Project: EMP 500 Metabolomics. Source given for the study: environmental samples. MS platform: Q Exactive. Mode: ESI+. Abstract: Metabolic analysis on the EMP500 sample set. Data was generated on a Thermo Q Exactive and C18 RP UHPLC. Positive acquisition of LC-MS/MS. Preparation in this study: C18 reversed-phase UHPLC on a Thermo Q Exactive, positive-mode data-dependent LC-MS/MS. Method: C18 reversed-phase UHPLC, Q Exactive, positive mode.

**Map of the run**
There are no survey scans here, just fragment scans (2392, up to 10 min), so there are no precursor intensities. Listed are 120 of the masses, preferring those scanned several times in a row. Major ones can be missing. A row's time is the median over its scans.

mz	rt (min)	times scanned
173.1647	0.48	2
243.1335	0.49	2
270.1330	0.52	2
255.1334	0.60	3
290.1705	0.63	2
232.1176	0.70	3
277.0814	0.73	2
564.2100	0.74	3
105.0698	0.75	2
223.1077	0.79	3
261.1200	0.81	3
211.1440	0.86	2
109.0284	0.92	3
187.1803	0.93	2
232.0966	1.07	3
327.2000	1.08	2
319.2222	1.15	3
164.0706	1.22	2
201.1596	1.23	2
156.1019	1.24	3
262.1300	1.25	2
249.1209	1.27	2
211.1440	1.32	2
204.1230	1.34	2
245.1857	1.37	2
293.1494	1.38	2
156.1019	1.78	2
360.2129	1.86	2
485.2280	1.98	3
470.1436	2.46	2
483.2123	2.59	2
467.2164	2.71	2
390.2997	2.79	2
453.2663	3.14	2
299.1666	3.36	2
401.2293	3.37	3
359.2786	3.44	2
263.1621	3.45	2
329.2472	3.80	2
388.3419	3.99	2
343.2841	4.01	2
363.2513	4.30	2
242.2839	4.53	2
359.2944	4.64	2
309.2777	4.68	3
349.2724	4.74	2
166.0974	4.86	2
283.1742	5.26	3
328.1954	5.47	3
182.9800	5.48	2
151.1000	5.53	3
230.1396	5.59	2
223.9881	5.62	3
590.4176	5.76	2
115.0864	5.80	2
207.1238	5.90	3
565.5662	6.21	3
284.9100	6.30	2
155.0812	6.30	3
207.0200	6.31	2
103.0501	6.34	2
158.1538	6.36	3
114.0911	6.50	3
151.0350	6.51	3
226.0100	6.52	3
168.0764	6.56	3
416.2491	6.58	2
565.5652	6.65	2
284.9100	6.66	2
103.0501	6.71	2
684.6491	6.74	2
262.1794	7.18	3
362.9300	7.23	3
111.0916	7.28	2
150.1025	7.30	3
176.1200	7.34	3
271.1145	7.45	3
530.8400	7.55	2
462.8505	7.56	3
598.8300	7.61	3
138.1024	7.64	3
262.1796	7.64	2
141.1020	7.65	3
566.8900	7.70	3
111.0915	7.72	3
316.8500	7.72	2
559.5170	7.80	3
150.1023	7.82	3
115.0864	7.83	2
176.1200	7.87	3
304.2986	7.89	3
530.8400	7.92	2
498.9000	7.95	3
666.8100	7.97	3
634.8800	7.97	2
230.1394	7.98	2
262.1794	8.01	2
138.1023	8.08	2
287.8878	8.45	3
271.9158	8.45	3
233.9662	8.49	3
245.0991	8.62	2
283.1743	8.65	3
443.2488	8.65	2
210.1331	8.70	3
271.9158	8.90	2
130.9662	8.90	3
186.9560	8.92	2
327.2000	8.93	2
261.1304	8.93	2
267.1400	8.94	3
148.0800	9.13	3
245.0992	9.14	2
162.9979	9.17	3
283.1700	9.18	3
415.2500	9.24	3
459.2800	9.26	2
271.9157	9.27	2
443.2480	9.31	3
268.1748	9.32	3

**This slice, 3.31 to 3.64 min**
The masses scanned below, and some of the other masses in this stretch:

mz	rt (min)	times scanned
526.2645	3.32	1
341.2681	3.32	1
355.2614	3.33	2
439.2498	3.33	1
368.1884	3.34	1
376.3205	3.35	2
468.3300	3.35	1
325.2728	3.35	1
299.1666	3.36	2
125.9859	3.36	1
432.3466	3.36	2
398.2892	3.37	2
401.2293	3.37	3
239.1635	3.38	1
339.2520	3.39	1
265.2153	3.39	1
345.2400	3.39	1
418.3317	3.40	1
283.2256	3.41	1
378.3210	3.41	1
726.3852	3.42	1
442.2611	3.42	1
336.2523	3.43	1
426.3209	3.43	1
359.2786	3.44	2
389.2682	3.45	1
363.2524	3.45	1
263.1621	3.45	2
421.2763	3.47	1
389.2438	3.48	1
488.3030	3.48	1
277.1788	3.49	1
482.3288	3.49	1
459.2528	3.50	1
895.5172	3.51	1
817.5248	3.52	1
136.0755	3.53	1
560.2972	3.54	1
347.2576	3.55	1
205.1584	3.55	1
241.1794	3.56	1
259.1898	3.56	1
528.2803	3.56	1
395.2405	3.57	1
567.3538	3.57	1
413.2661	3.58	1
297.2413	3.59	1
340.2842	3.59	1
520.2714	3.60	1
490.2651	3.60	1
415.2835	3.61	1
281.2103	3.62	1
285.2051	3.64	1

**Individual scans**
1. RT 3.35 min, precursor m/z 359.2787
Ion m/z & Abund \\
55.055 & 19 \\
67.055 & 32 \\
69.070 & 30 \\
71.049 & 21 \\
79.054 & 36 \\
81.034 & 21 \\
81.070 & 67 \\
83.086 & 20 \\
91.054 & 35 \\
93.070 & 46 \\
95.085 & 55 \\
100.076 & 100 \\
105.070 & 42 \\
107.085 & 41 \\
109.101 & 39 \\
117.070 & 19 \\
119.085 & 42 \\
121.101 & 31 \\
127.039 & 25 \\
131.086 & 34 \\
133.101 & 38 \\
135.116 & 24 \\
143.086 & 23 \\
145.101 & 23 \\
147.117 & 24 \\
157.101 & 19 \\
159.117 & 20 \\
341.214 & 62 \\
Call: Likely formula C20H38O5 ([M+H]+, ion C20H39O5+). Confidence 0.77. Class: Prenol lipids.
Peak assignments: 55.055 C4H7+; 67.055 C5H7+; 69.070 C5H9+; 71.049 C4H7O+; 79.054 C6H7+; 81.034 C5H5O+; 81.070 C6H9+; 83.086 C6H11+; 91.054 C7H7+; 93.070 C7H9+; 95.085 C7H11+; 105.070 C8H9+; 107.085 C8H11+; 109.101 C8H13+; 117.070 C9H9+; 119.085 C9H11+; 121.101 C9H13+; 127.039 C6H7O3+; 131.086 C10H11+; 133.101 C10H13+; 135.116 C10H15+; 143.086 C11H11+; 145.101 C11H13+; 147.117 C11H15+; 157.101 C12H13+; 159.117 C12H15+

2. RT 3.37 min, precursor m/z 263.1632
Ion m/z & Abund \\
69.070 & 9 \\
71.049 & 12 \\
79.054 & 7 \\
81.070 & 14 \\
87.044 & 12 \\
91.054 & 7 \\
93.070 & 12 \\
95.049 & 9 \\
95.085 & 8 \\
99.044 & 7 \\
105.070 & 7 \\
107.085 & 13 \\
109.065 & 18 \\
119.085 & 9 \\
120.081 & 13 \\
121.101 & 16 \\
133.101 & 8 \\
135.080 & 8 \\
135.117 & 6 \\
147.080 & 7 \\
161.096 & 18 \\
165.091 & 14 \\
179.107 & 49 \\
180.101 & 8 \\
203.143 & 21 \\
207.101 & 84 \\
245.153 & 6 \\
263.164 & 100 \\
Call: Level 4: C16H23O3+.
Peak assignments: 69.070 C5H9+; 71.049 C4H7O+; 79.054 C6H7+; 81.070 C6H9+; 87.044 C4H7O2+; 91.054 C7H7+; 93.070 C7H9+; 95.049 C6H7O+; 95.085 C7H11+; 99.044 C5H7O2+; 105.070 C8H9+; 107.085 C8H11+; 109.065 C7H9O+; 119.085 C9H11+; 121.101 C9H13+; 133.101 C10H13+; 135.080 C9H11O+; 135.117 C10H15+; 147.080 C10H11O+; 161.096 C11H13O+; 165.091 C10H13O2+ (loss of C6H10O); 179.107 C11H15O2+ (loss of C5H8O); 203.143 C14H19O+ (loss of C2H4O2); 207.101 C12H15O3+ (loss of C4H8); 245.153 C16H21O2+ (loss of H2O); 263.164 precursor

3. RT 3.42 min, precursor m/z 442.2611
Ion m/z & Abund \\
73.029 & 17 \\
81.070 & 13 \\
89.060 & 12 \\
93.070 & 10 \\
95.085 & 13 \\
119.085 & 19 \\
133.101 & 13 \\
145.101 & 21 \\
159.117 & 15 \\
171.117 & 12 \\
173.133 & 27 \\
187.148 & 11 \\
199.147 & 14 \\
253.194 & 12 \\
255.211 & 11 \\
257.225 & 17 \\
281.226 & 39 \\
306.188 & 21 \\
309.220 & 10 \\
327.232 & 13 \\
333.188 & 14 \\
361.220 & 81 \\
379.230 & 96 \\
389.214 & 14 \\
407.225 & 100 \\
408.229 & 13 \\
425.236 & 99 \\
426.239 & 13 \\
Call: Best ion formula, uncertain: C23H40NO5S+. Confidence 0.59.
Peak assignments: 73.029 C3H5O2+; 81.070 C6H9+; 93.070 C7H9+; 95.085 C7H11+; 119.085 C9H11+; 133.101 C10H13+; 145.101 C11H13+; 159.117 C12H15+; 171.117 C13H15+; 173.133 C13H17+; 187.148 C14H19+; 199.147 C15H19+; 255.211 C19H27+; 257.225 C19H29+; 281.226 C21H29+; 306.188 C18H28NOS+; 309.220 C22H29O+; 327.232 C22H31O2+; 333.188 C20H29O2S+; 361.220 C22H33O2S+; 379.230 C22H35O3S+ (loss of CH5NO2); 389.214 C23H33O3S+ (loss of 2 H2O + NH3); 407.225 C23H35O4S+ (loss of H2O + NH3); 425.236 C23H37O5S+ (loss of NH3)

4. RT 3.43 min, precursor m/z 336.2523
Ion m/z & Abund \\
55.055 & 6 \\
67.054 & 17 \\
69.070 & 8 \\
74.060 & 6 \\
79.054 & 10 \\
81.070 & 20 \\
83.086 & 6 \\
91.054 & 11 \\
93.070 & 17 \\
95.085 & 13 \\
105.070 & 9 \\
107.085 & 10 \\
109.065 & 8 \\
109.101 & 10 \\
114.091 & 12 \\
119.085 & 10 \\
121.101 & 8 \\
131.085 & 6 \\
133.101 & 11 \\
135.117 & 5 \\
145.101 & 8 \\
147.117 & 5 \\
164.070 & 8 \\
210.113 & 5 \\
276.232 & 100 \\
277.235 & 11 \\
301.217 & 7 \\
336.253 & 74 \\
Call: Ion formula C20H34NO3+; adduct and structure open. May be an in-source fragment. Confidence 1.00.
Peak assignments: 55.055 C4H7+; 67.054 C5H7+; 69.070 C5H9+; 74.060 C3H8NO+; 79.054 C6H7+; 81.070 C6H9+; 83.086 C6H11+; 91.054 C7H7+; 93.070 C7H9+; 95.085 C7H11+; 105.070 C8H9+; 107.085 C8H11+; 109.065 C7H9O+; 109.101 C8H13+; 114.091 C6H12NO+; 119.085 C9H11+; 121.101 C9H13+; 131.085 C10H11+; 133.101 C10H13+; 135.117 C10H15+; 145.101 C11H13+; 147.117 C11H15+; 164.070 C9H10NO2+; 210.113 C11H16NO3+; 276.232 C18H30NO+ (loss of C2H4O2); 301.217 C20H29O2+ (loss of H2O + NH3); 336.253 precursor

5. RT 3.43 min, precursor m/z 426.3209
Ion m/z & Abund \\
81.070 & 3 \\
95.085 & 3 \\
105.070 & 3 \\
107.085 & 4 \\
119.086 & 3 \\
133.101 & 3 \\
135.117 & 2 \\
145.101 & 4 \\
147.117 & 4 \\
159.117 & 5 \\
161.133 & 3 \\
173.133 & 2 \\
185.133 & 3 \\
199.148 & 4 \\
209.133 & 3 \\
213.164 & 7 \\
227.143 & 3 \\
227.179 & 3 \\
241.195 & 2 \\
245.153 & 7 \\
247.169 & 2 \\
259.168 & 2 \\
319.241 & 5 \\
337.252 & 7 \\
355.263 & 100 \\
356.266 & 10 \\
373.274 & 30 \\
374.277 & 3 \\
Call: Level 2: cholic acid | C24H40O5 | [M+NH4]+ | CC(CCC(=O)O)C1CCC2C3C(O)CC4CC(O)CCC4(C)C3CC(O)C12C Isomers are not excluded.
Peak assignments: 81.070 C6H9+; 95.085 C7H11+; 105.070 C8H9+; 107.085 C8H11+; 119.086 C9H11+; 133.101 C10H13+; 145.101 C11H13+; 147.117 C11H15+; 159.117 C12H15+; 161.133 C12H17+; 173.133 C13H17+; 185.133 C14H17+; 199.148 C15H19+; 209.133 C16H17+; 213.164 C16H21+; 227.143 C16H19O+; 227.179 C17H23+; 337.252 C24H33O+; 355.263 C24H35O2+; 373.274 C24H37O3+ (loss of 2 H2O + NH3)

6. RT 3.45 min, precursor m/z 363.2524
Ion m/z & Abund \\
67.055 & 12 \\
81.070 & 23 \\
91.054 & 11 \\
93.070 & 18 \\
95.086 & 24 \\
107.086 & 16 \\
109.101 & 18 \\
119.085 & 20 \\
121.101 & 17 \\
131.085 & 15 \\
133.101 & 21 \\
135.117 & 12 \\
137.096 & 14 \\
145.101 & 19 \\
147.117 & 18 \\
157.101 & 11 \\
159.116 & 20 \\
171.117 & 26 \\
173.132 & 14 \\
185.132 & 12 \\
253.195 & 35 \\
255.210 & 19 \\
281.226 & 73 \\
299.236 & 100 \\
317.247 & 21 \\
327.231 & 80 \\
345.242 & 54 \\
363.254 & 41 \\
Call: Level 3: related to the [M+H]+ ion of Hecogenin, CC1CCC2(OC1)OC1CC3C4CCC5CC(O)CCC5(C)C4CC(=O)C3(C)C1C2C, with -C5H8 (-68.0626 Da). Likely C22H34O4, observed as [M+H]+. The link is tentative.
Peak assignments: 67.055 C5H7+; 81.070 C6H9+; 91.054 C7H7+; 93.070 C7H9+; 95.086 C7H11+; 107.086 C8H11+; 109.101 C8H13+; 119.085 C9H11+; 121.101 C9H13+; 131.085 C10H11+; 133.101 C10H13+; 135.117 C10H15+; 137.096 C9H13O+; 145.101 C11H13+; 147.117 C11H15+; 157.101 C12H13+; 159.116 C12H15+; 171.117 C13H15+; 173.132 C13H17+; 185.132 C14H17+; 281.226 C21H29+; 299.236 C21H31O+ (loss of CH2O2 + H2O); 317.247 C21H33O2+ (loss of CH2O2); 327.231 C22H31O2+ (loss of 2 H2O); 345.242 C22H33O3+ (loss of H2O); 363.254 precursor

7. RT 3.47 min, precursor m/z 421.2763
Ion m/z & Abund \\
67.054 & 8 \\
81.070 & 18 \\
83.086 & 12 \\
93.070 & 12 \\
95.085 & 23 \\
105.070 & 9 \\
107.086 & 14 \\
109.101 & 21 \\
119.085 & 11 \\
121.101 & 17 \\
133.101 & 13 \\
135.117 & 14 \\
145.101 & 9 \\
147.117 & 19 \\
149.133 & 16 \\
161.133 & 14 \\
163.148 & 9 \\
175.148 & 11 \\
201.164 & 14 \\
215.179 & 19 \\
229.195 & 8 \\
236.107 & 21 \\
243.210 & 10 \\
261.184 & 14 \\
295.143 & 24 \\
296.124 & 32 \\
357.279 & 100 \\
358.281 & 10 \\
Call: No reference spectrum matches. No formula scored well. By mass alone: 163.148 C12H19+, 161.133 C12H17+, 149.133 C11H17+, 147.117 C11H15+, 145.101 C11H13+, 135.117 C10H15+, 133.101 C10H13+, 121.101 C9H13+, 119.085 C9H11+, 109.101 C8H13+, 107.086 C8H11+, 105.070 C8H9+, 95.085 C7H11+, 93.070 C7H9+, 83.086 C6H11+, 81.070 C6H9+, 67.054 C5H7+.

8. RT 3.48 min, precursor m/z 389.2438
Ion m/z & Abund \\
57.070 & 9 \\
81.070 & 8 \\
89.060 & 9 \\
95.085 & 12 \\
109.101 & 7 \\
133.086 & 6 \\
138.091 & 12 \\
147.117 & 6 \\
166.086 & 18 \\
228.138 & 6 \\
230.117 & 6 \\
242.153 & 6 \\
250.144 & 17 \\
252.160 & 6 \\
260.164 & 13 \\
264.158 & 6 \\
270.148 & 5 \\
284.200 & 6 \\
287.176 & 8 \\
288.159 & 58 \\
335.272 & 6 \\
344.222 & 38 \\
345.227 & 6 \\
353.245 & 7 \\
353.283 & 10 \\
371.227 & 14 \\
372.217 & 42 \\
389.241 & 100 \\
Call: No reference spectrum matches. No formula scored well. Precursor loses NH3 to 372.217, CH3NO to 344.222. By mass alone: 147.117 C11H15+, 138.091 C8H12NO+, 133.086 C6H13O3+, 109.101 C8H13+, 95.085 C7H11+, 89.060 C4H9O2+, 81.070 C6H9+, 57.070 C4H9+. Often a marker: 89.060 (polyethylene glycol unit); isomers are possible.

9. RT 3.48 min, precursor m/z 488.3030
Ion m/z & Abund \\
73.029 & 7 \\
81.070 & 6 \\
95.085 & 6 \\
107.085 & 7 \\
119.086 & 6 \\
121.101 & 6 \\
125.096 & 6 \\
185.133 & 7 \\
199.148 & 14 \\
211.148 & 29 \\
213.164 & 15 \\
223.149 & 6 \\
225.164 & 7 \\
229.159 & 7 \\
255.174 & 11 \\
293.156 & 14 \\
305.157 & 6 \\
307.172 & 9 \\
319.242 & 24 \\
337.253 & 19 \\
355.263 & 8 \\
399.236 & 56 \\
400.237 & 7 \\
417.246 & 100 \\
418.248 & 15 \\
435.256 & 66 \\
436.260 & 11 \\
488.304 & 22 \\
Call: Likely formula C25H42O6S ([M+NH4]+, ion C25H46NO6S+). Confidence 0.80.
Structure candidates for C25H42O6S [M+NH4]+, most likely first: CC(CCC(=O)O)C1CCC2C3C(O)CC4CC(S(C)(=O)=O)CCC4(C)C3CC(O)C12C (in silico), p=0.09; CC(CCC(=O)S(C)(=O)=O)C1CCC2C3C(O)CC4CC(O)CCC4(C)C3CC(O)C12C (in silico), p=0.04; CC(CCC(=O)O)C1CCC2C3C(O)CC4CC(O)CC(S(C)(=O)=O)C4(C)C3CCC12C, p=0.03; something else, p=0.84
Peak assignments: 73.029 C3H5O2+; 81.070 C6H9+; 95.085 C7H11+; 107.085 C8H11+; 119.086 C9H11+; 121.101 C9H13+; 125.096 C8H13O+; 185.133 C14H17+; 199.148 C15H19+; 211.148 C16H19+; 213.164 C16H21+; 223.149 C17H19+; 225.164 C17H21+; 229.159 C16H21O+; 255.174 C18H23O+; 319.242 C24H31+; 337.253 C24H33O+; 355.263 C24H35O2+; 399.236 C25H35O2S+; 417.246 C25H37O3S+; 435.256 C25H39O4S+ (loss of 2 H2O + NH3); 488.304 precursor

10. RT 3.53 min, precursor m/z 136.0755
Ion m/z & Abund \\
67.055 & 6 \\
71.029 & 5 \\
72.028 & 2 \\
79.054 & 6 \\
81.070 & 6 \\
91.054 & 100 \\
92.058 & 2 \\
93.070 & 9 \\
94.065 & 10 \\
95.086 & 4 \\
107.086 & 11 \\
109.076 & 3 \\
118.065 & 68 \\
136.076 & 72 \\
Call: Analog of Phenylacetic acid (O=C(O)Cc1ccccc1); mass difference -0.9840, +HN -O. So [M+H]+ of C8H9NO. Most simply O replaced by NH (such as acid to amide), position undetermined. Treat the relationship as a lead only.
Peak assignments: 67.055 C5H7+ (loss of C3H3NO); 81.070 C6H9+ (loss of C2HNO); 91.054 C7H7+ (loss of CH3NO); 93.070 C7H9+ (loss of HNCO); 94.065 C6H8N+ (loss of C2H2O); 118.065 C8H8N+ (loss of H2O); 136.076 precursor

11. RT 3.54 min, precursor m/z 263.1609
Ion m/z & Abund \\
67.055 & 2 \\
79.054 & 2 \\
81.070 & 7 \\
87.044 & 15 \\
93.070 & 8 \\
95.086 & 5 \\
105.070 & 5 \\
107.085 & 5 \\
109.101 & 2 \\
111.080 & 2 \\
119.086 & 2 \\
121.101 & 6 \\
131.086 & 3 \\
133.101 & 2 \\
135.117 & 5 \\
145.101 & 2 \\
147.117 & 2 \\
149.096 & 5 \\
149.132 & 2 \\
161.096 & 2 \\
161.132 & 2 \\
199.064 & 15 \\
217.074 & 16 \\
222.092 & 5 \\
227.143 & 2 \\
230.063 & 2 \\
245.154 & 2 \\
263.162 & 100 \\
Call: Ion formula C14H24NaO3+; adduct and structure open. This ion alone may not settle the call. Confidence 0.98.
Peak assignments: 67.055 C5H7+; 79.054 C6H7+; 81.070 C6H9+; 87.044 C4H7O2+; 93.070 C7H9+; 95.086 C7H11+; 105.070 C8H9+; 107.085 C8H11+; 109.101 C8H13+; 111.080 C7H11O+; 119.086 C9H11+; 121.101 C9H13+; 131.086 C10H11+; 133.101 C10H13+; 135.117 C10H15+; 145.101 C11H13+; 147.117 C11H15+; 149.096 C10H13O+; 149.132 C11H17+; 161.096 C11H13O+; 161.132 C12H17+; 263.162 precursor

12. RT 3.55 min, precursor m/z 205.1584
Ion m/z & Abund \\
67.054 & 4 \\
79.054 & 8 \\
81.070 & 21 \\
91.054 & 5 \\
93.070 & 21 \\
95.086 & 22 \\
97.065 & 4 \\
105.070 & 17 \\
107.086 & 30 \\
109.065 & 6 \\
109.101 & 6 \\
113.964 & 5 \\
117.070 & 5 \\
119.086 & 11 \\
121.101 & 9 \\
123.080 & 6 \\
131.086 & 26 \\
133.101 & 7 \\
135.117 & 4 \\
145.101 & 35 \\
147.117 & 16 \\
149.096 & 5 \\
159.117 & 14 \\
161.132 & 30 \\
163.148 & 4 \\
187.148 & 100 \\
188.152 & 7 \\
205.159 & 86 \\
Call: Ion formula C14H21O+; adduct and structure open. Confidence 1.00.
Peak assignments: 67.054 C5H7+; 79.054 C6H7+; 81.070 C6H9+; 91.054 C7H7+; 93.070 C7H9+; 95.086 C7H11+; 105.070 C8H9+; 107.086 C8H11+ (loss of C6H10O); 109.065 C7H9O+ (loss of C7H12); 109.101 C8H13+ (loss of C6H8O); 117.070 C9H9+ (loss of C5H12O); 119.086 C9H11+ (loss of C5H10O); 121.101 C9H13+ (loss of C5H8O); 123.080 C8H11O+ (loss of C6H10); 131.086 C10H11+ (loss of C4H10O); 133.101 C10H13+ (loss of C4H8O); 145.101 C11H13+ (loss of C3H8O); 147.117 C11H15+ (loss of C3H6O); 149.096 C10H13O+ (loss of C4H8); 159.117 C12H15+ (loss of C2H6O); 161.132 C12H17+ (loss of C2H4O); 163.148 C12H19+ (loss of C2H2O); 187.148 C14H19+ (loss of H2O); 205.159 precursor

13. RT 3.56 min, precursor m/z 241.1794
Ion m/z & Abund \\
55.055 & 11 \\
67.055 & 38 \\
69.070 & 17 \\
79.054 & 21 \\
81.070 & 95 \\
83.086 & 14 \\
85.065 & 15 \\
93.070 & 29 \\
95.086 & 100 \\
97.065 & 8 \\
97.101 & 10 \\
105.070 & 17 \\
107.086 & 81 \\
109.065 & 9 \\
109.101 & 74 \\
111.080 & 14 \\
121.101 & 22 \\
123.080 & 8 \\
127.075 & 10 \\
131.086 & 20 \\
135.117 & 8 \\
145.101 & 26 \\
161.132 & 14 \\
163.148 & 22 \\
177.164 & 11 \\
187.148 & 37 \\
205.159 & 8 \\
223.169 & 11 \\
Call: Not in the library, but it fragments like FA 18:2;O offset by -56.0626 = -C4H8. Likely C14H24O3, observed as [M+H]+. Most simply C4H8 fewer (shorter chain), position undetermined. The scaffold is a hypothesis.
Peak assignments: 55.055 C4H7+; 67.055 C5H7+; 69.070 C5H9+; 79.054 C6H7+; 81.070 C6H9+; 83.086 C6H11+; 85.065 C5H9O+; 93.070 C7H9+; 95.086 C7H11+; 97.065 C6H9O+; 97.101 C7H13+; 105.070 C8H9+; 107.086 C8H11+; 109.101 C8H13+; 111.080 C7H11O+; 121.101 C9H13+; 131.086 C10H11+; 135.117 C10H15+; 145.101 C11H13+; 161.132 C12H17+; 163.148 C12H19+ (loss of C2H6O3); 187.148 C14H19+ (loss of 3 H2O); 205.159 C14H21O+ (loss of 2 H2O); 223.169 C14H23O2+ (loss of H2O)

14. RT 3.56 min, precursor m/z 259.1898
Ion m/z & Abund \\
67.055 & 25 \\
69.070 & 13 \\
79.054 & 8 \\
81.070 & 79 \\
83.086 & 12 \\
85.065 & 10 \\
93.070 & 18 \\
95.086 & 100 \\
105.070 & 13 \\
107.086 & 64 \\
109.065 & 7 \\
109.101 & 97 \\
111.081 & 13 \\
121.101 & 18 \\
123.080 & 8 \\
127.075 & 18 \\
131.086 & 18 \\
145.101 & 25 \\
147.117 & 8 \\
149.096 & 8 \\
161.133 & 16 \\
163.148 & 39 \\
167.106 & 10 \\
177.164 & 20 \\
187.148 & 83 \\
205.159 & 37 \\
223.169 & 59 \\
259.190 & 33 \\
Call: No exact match. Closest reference: 8-hydroxy-8-(3-octyloxiran-2-yl)octanoic acid, CCCCCCCCC1OC1C(O)CCCCCCC(=O)O ([M+H]+ 315.2530), shifted by -56.0626 (-C4H8). That gives C14H26O4 ([M+H]+). The formula is firmer than the structure.
Peak assignments: 67.055 C5H7+; 79.054 C6H7+; 81.070 C6H9+; 83.086 C6H11+; 85.065 C5H9O+; 93.070 C7H9+; 95.086 C7H11+; 105.070 C8H9+; 107.086 C8H11+; 109.101 C8H13+; 111.081 C7H11O+; 121.101 C9H13+; 123.080 C8H11O+; 131.086 C10H11+; 147.117 C11H15+; 161.133 C12H17+; 177.164 C13H21+; 187.148 C14H19+; 205.159 C14H21O+ (loss of 3 H2O); 223.169 C14H23O2+ (loss of 2 H2O); 259.190 precursor

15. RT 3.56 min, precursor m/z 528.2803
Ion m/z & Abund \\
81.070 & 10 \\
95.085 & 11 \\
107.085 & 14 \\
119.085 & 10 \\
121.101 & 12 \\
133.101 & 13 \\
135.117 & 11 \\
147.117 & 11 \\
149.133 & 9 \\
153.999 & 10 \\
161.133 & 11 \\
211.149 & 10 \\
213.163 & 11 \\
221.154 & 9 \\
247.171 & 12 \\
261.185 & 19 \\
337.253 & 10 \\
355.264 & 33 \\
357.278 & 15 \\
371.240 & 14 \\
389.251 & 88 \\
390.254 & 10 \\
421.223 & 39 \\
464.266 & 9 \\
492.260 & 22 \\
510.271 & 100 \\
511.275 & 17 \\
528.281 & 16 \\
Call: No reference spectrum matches. Ranked ion formulas (unconfirmed): C27H46NO5S2+ 0.77. If right, neutral C27H45NO5S2, [M+H]+. Under C27H46NO5S2+: assigned product ions: 510.271 C27H44NO4S2+, 492.260 C27H42NO3S2+, 464.266 C26H42NO2S2+, 421.223 C24H37O2S2+, 389.251 C24H37O2S+, 371.240 C24H35OS+, 357.278 C24H37O2+, 355.264 C24H35O2+, 337.253 C24H33O+, 261.185 C17H25O2+, 247.171 C13H27O2S+, 221.154 C14H21O2+, 213.163 C16H21+, 211.149 C16H19+, 161.133 C12H17+, 153.999 C3H8NO2S2+, 149.133 C11H17+, 147.117 C11H15+, 135.117 C10H15+, 133.101 C10H13+, 121.101 C9H13+, 119.085 C9H11+, 107.085 C8H11+, 95.085 C7H11+, 81.070 C6H9+. Precursor loses H2O to 510.271, 2 H2O to 492.260.

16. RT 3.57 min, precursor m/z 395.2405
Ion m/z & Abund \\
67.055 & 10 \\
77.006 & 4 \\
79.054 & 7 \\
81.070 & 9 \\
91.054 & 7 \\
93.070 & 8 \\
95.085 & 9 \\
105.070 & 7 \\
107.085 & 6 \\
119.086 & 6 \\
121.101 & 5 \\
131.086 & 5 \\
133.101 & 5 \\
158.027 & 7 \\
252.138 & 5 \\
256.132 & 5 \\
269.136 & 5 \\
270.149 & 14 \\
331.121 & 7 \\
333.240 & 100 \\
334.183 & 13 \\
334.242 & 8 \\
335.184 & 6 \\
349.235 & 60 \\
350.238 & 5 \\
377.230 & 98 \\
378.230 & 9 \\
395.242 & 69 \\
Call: Best ion formula, uncertain: C20H36NaO6+. Confidence 0.70.
Peak assignments: 67.055 C5H7+; 79.054 C6H7+; 81.070 C6H9+; 91.054 C7H7+; 93.070 C7H9+; 95.085 C7H11+; 105.070 C8H9+; 107.085 C8H11+; 119.086 C9H11+; 121.101 C9H13+; 131.086 C10H11+; 133.101 C10H13+; 269.136 C12H22NaO5+; 333.240 C19H34NaO3+ (loss of CH2O3); 349.235 C19H34NaO4+ (loss of CH2O2); 377.230 C20H34NaO5+ (loss of H2O); 395.242 precursor

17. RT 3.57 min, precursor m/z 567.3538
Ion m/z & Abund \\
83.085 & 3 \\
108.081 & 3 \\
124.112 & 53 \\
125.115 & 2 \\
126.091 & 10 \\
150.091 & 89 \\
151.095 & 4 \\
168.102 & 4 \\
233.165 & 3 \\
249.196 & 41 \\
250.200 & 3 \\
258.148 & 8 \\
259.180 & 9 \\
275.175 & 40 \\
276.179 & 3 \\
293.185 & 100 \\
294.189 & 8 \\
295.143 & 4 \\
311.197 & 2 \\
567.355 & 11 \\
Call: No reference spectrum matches. Ranked ion formulas (unconfirmed): C32H47N4O5+ 0.20. By mass alone: 150.091 C9H12NO+, 126.091 C7H12NO+, 124.112 C8H14N+.

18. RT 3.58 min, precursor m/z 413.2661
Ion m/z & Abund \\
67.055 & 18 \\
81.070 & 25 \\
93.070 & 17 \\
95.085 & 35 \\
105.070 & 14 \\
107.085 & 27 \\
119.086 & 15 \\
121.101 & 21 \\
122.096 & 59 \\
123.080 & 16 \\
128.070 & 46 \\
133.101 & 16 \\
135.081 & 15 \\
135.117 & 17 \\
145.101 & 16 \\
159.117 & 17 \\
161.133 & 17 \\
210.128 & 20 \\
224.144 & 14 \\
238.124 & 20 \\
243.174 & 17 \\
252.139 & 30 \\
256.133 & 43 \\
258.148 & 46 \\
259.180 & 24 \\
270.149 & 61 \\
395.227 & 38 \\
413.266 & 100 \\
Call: Best ion formula, uncertain: C24H38NaO4+. A better scan would help confirm this.

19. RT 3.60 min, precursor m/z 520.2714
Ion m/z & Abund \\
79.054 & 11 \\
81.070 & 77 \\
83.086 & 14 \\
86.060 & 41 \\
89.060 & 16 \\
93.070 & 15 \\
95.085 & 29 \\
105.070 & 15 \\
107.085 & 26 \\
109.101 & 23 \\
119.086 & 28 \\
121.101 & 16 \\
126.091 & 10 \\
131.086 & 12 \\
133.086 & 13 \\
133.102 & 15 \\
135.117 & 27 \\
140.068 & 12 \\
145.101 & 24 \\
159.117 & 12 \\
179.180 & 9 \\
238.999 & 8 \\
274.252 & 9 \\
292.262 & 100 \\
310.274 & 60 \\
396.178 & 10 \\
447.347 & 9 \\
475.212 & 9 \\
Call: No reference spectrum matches. Ranked ion formulas (unconfirmed): C28H42NO6S+ 0.28. By mass alone: 159.117 C12H15+, 145.101 C11H13+, 135.117 C10H15+, 133.102 C10H13+, 131.086 C10H11+, 126.091 C7H12NO+, 121.101 C9H13+, 119.086 C9H11+, 109.101 C8H13+, 107.085 C8H11+, 105.070 C8H9+, 95.085 C7H11+, 93.070 C7H9+, 89.060 C4H9O2+, 86.060 C4H8NO+, 83.086 C6H11+, 81.070 C6H9+, 79.054 C6H7+. Often a marker: 89.060 (polyethylene glycol unit); isomers are possible.

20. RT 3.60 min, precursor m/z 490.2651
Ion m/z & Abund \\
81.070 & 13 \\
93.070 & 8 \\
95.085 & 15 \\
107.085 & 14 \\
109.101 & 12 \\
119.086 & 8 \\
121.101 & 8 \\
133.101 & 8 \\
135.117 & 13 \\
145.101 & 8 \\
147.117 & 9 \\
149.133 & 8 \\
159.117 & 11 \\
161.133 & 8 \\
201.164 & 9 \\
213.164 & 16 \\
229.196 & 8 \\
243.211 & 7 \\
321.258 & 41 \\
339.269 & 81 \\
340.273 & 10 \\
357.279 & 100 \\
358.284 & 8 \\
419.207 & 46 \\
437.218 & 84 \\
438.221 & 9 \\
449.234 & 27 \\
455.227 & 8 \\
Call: Best ion formula, uncertain: C23H40NO10+. A better scan would help confirm this. Much of the strong signal is not assigned to this ion.

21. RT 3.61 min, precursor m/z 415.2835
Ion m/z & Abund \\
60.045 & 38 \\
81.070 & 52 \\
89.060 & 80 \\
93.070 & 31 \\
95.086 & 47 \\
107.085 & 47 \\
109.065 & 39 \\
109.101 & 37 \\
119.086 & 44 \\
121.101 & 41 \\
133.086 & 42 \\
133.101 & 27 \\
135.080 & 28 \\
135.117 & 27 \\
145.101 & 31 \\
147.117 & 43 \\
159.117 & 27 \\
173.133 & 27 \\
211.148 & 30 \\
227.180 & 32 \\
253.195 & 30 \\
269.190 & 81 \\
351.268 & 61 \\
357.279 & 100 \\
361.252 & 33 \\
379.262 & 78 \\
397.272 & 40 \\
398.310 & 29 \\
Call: Likely formula C26H38O4 ([M+H]+, ion C26H39O4+). Confidence 0.84.
Peak assignments: 81.070 C6H9+; 93.070 C7H9+; 95.086 C7H11+; 107.085 C8H11+; 109.065 C7H9O+; 109.101 C8H13+; 119.086 C9H11+; 121.101 C9H13+; 133.101 C10H13+; 135.080 C9H11O+; 135.117 C10H15+; 145.101 C11H13+; 147.117 C11H15+; 159.117 C12H15+; 173.133 C13H17+; 211.148 C16H19+; 227.180 C17H23+; 253.195 C19H25+; 269.190 C19H25O+; 351.268 C25H35O+ (loss of CH2O2 + H2O); 357.279 C24H37O2+ (loss of C2H2O2); 361.252 C26H33O+ (loss of 3 H2O); 379.262 C26H35O2+ (loss of 2 H2O); 397.272 C26H37O3+ (loss of H2O)

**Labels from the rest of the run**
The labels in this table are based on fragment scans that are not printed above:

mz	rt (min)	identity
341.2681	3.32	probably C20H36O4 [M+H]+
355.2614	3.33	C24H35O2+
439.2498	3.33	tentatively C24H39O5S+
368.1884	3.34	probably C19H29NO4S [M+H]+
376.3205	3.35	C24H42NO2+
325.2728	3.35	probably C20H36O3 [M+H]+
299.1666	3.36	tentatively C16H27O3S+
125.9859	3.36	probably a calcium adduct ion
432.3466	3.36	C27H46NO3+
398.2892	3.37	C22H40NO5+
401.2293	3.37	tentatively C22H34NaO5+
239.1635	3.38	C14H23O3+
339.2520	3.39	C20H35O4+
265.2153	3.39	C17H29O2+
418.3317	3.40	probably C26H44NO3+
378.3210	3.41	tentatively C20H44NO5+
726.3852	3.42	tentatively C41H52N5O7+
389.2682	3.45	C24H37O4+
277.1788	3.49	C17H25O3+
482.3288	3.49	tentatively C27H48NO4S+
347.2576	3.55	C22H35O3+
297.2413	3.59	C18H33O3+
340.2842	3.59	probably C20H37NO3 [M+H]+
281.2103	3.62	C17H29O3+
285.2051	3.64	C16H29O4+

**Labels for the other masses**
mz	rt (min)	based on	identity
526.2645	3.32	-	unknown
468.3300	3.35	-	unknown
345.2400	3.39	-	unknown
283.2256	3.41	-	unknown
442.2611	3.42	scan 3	tentatively C23H40NO5S+
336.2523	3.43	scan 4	C20H34NO3+
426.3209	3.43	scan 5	putatively cholic acid, C24H40O5 [M+NH4]+
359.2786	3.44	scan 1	probably C20H38O5 [M+H]+
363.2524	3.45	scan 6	probably C22H34O4 [M+H]+
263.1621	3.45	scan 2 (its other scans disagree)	C16H23O3+
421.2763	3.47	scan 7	unknown
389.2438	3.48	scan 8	unknown
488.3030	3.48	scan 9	probably C25H42O6S [M+NH4]+
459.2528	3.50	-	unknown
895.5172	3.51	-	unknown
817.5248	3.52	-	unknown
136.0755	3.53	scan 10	probably C8H9NO [M+H]+
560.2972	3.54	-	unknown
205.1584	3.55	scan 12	C14H21O+
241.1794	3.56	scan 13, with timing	probably [M+H-H2O]+ of the molecule that gives 259.1898 (C14H26O4)
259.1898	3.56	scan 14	probably C14H26O4 [M+H]+
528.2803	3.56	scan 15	unknown
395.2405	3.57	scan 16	tentatively C20H36NaO6+
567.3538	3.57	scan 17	unknown
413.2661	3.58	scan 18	tentatively C24H38NaO4+
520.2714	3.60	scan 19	unknown
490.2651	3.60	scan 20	tentatively C23H40NO10+ (the spectrum may be mixed)
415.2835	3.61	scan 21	probably C26H38O4 [M+H]+

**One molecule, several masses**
- At 3.56 min, 2 masses probably come from one molecule, C14H26O4: 259.1898 [M+H]+ and 241.1794 [M+H-H2O]+.